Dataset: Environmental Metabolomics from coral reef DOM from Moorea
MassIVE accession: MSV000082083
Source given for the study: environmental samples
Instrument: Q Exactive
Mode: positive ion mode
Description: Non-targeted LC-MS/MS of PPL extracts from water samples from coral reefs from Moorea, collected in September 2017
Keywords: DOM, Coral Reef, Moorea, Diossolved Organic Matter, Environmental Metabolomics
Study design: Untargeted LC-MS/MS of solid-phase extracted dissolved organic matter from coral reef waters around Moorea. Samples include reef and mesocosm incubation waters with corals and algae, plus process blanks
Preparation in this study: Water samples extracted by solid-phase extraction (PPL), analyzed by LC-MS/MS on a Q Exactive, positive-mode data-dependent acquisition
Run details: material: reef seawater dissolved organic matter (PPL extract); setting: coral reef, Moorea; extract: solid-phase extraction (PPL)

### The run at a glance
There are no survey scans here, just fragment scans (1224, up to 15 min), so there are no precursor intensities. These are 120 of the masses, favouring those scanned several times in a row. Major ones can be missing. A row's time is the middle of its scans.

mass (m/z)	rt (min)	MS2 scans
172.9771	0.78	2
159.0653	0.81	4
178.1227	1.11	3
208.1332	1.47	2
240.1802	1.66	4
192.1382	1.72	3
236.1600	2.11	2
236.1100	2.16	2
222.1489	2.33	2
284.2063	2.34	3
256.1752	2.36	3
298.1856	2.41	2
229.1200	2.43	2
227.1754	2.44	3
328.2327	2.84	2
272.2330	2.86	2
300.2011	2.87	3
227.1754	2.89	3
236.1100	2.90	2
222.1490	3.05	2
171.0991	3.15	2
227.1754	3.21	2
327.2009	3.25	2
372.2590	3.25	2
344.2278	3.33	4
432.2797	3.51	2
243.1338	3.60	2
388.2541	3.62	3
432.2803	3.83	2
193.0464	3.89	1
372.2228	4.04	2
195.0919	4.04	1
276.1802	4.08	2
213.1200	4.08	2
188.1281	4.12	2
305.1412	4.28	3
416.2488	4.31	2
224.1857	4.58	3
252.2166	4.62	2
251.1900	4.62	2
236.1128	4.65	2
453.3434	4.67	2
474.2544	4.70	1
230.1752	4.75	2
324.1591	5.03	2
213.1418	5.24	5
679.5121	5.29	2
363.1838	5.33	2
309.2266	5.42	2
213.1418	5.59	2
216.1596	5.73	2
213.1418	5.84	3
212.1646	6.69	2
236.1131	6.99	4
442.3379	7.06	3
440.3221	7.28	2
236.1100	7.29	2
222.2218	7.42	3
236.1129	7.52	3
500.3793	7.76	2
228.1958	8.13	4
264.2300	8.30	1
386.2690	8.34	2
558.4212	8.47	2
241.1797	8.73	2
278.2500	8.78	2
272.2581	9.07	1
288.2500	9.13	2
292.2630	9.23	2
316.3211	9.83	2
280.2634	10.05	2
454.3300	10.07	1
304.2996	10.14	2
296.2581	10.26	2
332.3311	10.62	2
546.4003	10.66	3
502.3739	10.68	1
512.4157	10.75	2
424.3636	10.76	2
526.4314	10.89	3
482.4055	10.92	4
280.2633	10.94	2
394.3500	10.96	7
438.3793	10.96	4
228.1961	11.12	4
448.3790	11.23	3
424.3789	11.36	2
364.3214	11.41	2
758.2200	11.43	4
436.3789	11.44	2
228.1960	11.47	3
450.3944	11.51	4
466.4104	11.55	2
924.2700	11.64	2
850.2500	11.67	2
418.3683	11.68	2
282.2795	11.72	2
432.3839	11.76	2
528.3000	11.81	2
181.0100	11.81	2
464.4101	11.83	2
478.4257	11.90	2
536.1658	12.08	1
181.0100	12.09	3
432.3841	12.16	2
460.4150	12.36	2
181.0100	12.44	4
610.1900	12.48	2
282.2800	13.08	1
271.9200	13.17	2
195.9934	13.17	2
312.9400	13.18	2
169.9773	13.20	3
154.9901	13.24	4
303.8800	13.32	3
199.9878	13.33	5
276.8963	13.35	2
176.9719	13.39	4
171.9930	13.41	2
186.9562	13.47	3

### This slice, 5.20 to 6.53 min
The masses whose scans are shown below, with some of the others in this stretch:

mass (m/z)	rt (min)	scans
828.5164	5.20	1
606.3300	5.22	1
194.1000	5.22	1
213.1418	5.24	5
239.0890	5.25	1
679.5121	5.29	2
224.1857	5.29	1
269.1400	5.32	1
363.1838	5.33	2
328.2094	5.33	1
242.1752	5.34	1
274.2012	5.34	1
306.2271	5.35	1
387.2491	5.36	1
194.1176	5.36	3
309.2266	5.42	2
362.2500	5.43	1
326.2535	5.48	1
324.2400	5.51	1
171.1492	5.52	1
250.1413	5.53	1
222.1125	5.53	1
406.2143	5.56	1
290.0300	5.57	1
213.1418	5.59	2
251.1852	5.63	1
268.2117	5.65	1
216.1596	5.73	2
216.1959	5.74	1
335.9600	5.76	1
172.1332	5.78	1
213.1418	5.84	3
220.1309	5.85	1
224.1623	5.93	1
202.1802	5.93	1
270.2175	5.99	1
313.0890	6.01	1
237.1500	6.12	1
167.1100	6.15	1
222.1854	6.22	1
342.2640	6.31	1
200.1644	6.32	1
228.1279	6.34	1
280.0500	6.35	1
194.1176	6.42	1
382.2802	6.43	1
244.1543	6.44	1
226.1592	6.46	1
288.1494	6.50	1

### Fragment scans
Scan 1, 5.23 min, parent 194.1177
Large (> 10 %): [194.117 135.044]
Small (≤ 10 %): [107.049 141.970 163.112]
The ion is C11H16NO2+. Confidence 0.99.
Peak formulas, by exact mass: m/z 194.117 C11H16NO2+ precursor; m/z 135.044 C8H7O2+ loss of C3H9N; m/z 107.049 C7H7O+ loss of C4H9NO

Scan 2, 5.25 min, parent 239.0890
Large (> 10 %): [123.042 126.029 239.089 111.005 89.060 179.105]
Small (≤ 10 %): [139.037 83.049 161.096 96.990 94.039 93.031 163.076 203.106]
Best ion formula, uncertain: C10H16NaO5+. Confidence 0.73.
Peak formulas, by exact mass: m/z 239.089 C10H16NaO5+ precursor; m/z 139.037 C5H8NaO3+; m/z 123.042 C5H8NaO2+; m/z 111.005 C3H4NaO3+; m/z 96.990 C2H2NaO3+; m/z 89.060 C4H9O2+; m/z 83.049 C5H7O+

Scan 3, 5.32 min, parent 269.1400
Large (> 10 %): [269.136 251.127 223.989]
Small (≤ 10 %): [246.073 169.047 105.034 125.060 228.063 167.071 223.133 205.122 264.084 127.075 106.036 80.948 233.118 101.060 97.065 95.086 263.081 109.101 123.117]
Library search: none. No formula scored well. Losses from the precursor: 2 H2O to 233.118. Low-mass fragments fit 167.071 C9H11O3+, 127.075 C7H11O2+, 125.060 C7H9O2+, 123.117 C9H15+, 109.101 C8H13+, 101.060 C5H9O2+, 97.065 C6H9O+, 95.086 C7H11+.

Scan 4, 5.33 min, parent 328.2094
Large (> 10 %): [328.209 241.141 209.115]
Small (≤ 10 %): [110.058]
Best ion formula, uncertain: C15H31NNaO5+. Confidence 0.57.
Peak formulas, by exact mass: m/z 328.209 C15H31NNaO5+ precursor; m/z 241.141 C11H22NaO4+ loss of C4H9NO; m/z 209.115 C10H18NaO3+; m/z 110.058 C4H9NNaO+

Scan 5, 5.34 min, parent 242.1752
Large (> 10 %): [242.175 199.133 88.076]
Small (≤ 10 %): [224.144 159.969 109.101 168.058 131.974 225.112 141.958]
C13H24NO3+; most likely C13H23NO3 as [M+H]+. No structure assigned. Confidence 0.74.
Peak formulas, by exact mass: m/z 242.175 C13H24NO3+ precursor; m/z 199.133 C11H19O3+ loss of C2H5N; m/z 109.101 C8H13+; m/z 88.076 C4H10NO+

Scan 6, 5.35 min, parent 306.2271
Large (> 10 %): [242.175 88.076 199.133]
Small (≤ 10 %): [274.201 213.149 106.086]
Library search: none. Tentative formulas, best first: C15H32NO5+ 0.75. Assuming C15H32NO5+: fragments: 274.201 C14H28NO4+, 242.175 C13H24NO3+, 213.149 C12H21O3+, 88.076 C4H10NO+.

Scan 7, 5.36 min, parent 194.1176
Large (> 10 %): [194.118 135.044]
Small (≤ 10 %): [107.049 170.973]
The ion is C11H16NO2+. Confidence 0.99.
Peak formulas, by exact mass: m/z 194.118 C11H16NO2+ precursor; m/z 135.044 C8H7O2+ loss of C3H9N; m/z 107.049 C7H7O+ loss of C4H9NO

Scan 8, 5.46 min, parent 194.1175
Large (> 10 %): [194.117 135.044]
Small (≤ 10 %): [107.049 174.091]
The ion is C11H16NO2+. Confidence 0.99.
Peak formulas, by exact mass: m/z 194.117 C11H16NO2+ precursor; m/z 135.044 C8H7O2+ loss of C3H9N; m/z 107.049 C7H7O+ loss of C4H9NO

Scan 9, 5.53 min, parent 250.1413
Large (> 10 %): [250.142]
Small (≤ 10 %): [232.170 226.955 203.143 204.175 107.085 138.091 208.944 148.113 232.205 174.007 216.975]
Best ion formula, uncertain: C12H21NNaO3+. This ion alone may not settle the call.

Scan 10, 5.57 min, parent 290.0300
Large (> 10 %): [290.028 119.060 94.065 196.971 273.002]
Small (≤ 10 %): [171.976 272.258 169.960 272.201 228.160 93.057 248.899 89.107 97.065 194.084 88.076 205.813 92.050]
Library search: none. No formula scored well.

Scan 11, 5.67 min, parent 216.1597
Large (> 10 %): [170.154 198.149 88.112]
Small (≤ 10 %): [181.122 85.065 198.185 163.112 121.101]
C11H22NO3+; most likely C11H21NO3 as [M+H]+. No structure assigned. Confidence 1.00. Likely class: Fatty Acyls.
Peak formulas, by exact mass: m/z 198.149 C11H20NO2+ loss of H2O; m/z 181.122 C11H17O2+ loss of H2O + NH3; m/z 170.154 C10H20NO+ loss of CH2O2; m/z 88.112 C5H14N+; m/z 85.065 C5H9O+
Possible structures for C11H21NO3 [M+H]+ (probability): 6-oxo-6-(pentylamino)hexanoic acid, CCCCCNC(=O)CCCCC(=O)O: 0.39; 6-(3-methylbutylamino)-6-oxohexanoic acid, CC(C)CCNC(=O)CCCCC(=O)O: 0.19; 6-(2-methylbutylamino)-6-oxohexanoic acid, CCC(C)CNC(=O)CCCCC(=O)O: 0.09; something else: 0.33

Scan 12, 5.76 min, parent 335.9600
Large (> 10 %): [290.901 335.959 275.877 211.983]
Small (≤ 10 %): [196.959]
The ion is C11H16Br2NO+. Confidence 0.97.
Peak formulas, by exact mass: m/z 335.959 C11H16Br2NO+ precursor; m/z 290.901 C9H9Br2O+ loss of C2H7N; m/z 275.877 C8H6Br2O+•; m/z 211.983 C9H9BrO+•

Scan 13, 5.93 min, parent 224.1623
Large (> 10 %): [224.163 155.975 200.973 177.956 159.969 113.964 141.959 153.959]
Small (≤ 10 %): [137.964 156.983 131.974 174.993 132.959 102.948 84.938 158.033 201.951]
The ion is C11H23NNaO2+. This ion alone may not settle the call. Some main peaks are unassigned, so the spectrum may be mixed.

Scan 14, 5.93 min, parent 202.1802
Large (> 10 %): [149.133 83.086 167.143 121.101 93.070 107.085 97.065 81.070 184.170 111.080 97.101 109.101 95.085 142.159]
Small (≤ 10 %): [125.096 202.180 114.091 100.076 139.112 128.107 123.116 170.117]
The ion is C11H24NO2+. Confidence 1.00.
Peak formulas, by exact mass: m/z 202.180 C11H24NO2+ precursor; m/z 184.170 C11H22NO+ loss of H2O; m/z 167.143 C11H19O+ loss of H2O + NH3; m/z 149.133 C11H17+ loss of 2 H2O + NH3; m/z 142.159 C9H20N+ loss of C2H4O2; m/z 139.112 C9H15O+; m/z 128.107 C7H14NO+ loss of C4H10O; m/z 125.096 C8H13O+; m/z 121.101 C9H13+; m/z 114.091 C6H12NO+ loss of C5H12O; m/z 111.080 C7H11O+; m/z 109.101 C8H13+; m/z 107.085 C8H11+; m/z 100.076 C5H10NO+; m/z 97.101 C7H13+; m/z 97.065 C6H9O+; m/z 95.085 C7H11+; m/z 93.070 C7H9+; m/z 83.086 C6H11+; m/z 81.070 C6H9+

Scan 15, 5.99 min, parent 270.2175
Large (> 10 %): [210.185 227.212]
C14H28N3O2+; most likely C14H27N3O2 as [M+H]+. No structure assigned. Confidence 0.89.
Peak formulas, by exact mass: m/z 227.212 C13H27N2O+ loss of HNCO; m/z 210.185 C13H24NO+ loss of CH4N2O

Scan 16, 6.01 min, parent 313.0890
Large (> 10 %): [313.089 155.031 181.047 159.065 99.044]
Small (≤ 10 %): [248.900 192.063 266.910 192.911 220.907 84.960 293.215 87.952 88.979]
C12H18NaO8+; most likely C12H18O8 as [M+Na]+. No structure assigned. Confidence 0.96.
Peak formulas, by exact mass: m/z 313.089 C12H18NaO8+ precursor; m/z 181.047 C7H10NaO4+; m/z 159.065 C7H11O4+; m/z 155.031 C5H8NaO4+; m/z 99.044 C5H7O2+
Possible structures for C12H18O8 [M+Na]+ (probability): COC(=O)CCC(=O)OCCOC(=O)CCC(=O)OC: 0.17; 2-(2-acetyloxypropanoyloxy)ethyl 2-acetyloxypropanoate, CC(=O)OC(C)C(=O)OCCOC(=O)C(C)OC(C)=O: 0.11; 2,3-diacetyloxypropyl 2-acetyloxypropanoate, CC(=O)OCC(COC(=O)C(C)OC(C)=O)OC(C)=O: 0.10; 2-(3-acetyloxypropanoyloxy)ethyl 3-acetyloxypropanoate, CC(=O)OCCC(=O)OCCOC(=O)CCOC(C)=O: 0.09; something else: 0.53

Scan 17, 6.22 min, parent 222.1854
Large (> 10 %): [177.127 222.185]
The ion is C14H24NO+. Confidence 0.99.
Peak formulas, by exact mass: m/z 222.185 C14H24NO+ precursor; m/z 177.127 C12H17O+ loss of C2H7N

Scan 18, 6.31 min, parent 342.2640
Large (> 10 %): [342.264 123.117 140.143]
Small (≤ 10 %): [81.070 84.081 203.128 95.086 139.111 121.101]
The ion is C19H36NO4+. Confidence 1.00. Likely class: Fatty Acyls.
Peak formulas, by exact mass: m/z 342.264 C19H36NO4+ precursor; m/z 203.128 C10H19O4+; m/z 140.143 C9H18N+; m/z 123.117 C9H15+; m/z 95.086 C7H11+; m/z 84.081 C5H10N+; m/z 81.070 C6H9+

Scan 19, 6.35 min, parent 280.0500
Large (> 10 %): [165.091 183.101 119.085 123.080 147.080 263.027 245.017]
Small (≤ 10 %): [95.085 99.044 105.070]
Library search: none. Tentative formulas, best first: C10H16ClNO4P+ 0.09. Low-mass fragments fit 123.080 C8H11O+, 119.085 C9H11+, 105.070 C8H9+, 99.044 C5H7O2+, 95.085 C7H11+.

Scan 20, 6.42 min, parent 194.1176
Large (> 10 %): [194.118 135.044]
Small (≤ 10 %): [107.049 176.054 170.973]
The ion is C11H16NO2+. Confidence 0.99.
Peak formulas, by exact mass: m/z 194.118 C11H16NO2+ precursor; m/z 135.044 C8H7O2+ loss of C3H9N; m/z 107.049 C7H7O+ loss of C4H9NO

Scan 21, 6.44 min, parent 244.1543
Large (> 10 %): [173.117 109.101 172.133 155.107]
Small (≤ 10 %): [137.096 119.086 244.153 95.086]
The ion is C12H22NO4+. Confidence 1.00.
Peak formulas, by exact mass: m/z 244.153 C12H22NO4+ precursor; m/z 173.117 C9H17O3+ loss of C3H5NO; m/z 172.133 C9H18NO2+ loss of C3H4O2; m/z 155.107 C9H15O2+ loss of C3H7NO2; m/z 137.096 C9H13O+; m/z 119.086 C9H11+; m/z 109.101 C8H13+

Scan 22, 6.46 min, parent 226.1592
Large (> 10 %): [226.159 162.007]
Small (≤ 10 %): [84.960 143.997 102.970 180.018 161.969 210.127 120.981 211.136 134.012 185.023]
The ion is C16H20N+. This scan alone may not settle the call.

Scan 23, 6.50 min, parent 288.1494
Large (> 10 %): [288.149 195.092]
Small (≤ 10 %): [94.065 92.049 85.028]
C19H18N3+; most likely C19H17N3 as [M+H]+. No structure assigned. Confidence 0.94. Likely class: Benzene and substituted derivatives.
Peak formulas, by exact mass: m/z 288.149 C19H18N3+ precursor; m/z 195.092 C13H11N2+ loss of C6H7N; m/z 94.065 C6H8N+; m/z 92.049 C6H6N+
Possible structures for C19H17N3 [M+H]+ (probability): Triphenylguanidine, c1ccc(N=C(Nc2ccccc2)Nc2ccccc2)cc1: 0.12; something else: 0.88

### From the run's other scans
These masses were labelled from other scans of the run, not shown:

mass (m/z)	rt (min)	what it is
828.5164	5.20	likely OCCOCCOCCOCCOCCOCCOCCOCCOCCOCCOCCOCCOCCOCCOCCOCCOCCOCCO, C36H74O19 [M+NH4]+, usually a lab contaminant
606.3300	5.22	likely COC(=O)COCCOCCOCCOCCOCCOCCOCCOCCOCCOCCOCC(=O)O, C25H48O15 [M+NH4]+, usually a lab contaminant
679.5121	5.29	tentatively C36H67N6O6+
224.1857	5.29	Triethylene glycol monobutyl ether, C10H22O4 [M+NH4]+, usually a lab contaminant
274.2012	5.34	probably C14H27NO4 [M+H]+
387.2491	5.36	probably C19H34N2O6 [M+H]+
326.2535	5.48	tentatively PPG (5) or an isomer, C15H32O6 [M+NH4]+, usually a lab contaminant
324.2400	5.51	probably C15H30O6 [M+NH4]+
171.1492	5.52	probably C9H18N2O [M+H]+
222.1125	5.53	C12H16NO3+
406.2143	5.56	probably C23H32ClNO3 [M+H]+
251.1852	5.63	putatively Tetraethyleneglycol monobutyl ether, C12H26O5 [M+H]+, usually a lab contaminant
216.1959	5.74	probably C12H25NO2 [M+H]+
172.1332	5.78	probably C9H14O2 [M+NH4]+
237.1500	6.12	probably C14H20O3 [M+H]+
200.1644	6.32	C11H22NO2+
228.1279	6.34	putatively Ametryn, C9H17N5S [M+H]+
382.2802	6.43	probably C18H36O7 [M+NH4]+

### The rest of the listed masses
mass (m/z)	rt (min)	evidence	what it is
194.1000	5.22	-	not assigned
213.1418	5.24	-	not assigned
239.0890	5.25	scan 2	tentatively C10H16NaO5+
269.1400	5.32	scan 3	not assigned
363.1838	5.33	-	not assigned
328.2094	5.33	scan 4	tentatively C15H31NNaO5+
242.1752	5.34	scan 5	probably C13H23NO3 [M+H]+
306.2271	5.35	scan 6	not assigned
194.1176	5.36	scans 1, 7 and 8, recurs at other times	C11H16NO2+ (perhaps background, or a peak's tail)
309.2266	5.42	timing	probably [M+H]+ of the molecule that gives 326.2535 (tentatively PPG (5) or an isomer), usually a lab contaminant
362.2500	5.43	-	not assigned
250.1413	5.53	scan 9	tentatively C12H21NNaO3+
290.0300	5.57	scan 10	not assigned
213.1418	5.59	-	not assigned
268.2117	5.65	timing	probably [M+NH4]+ of the molecule that gives 251.1852 (putatively Tetraethyleneglycol monobutyl ether), usually a lab contaminant
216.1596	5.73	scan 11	probably C11H21NO3 [M+H]+
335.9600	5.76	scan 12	C11H16Br2NO+
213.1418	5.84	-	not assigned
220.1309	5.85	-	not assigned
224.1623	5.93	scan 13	probably C11H23NNaO2+ (the spectrum may be mixed)
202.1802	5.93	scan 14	C11H24NO2+
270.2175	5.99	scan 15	probably C14H27N3O2 [M+H]+
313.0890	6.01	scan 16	probably C12H18O8 [M+Na]+
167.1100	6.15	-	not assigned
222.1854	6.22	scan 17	C14H24NO+
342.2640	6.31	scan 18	C19H36NO4+
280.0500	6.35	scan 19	not assigned
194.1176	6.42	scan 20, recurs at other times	C11H16NO2+ (perhaps background, or a peak's tail)
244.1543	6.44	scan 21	C12H22NO4+
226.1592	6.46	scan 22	probably C16H20N+
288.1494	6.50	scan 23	probably C19H17N3 [M+H]+

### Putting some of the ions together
- At 5.48 min, 2 masses probably come from one molecule, tentatively PPG (5) or an isomer (C15H32O6), usually a lab contaminant: 326.2535 [M+NH4]+ and 309.2266 [M+H]+.
- At 5.63 min, 2 masses probably come from one molecule, putatively Tetraethyleneglycol monobutyl ether (C12H26O5), usually a lab contaminant: 251.1852 [M+H]+ and 268.2117 [M+NH4]+.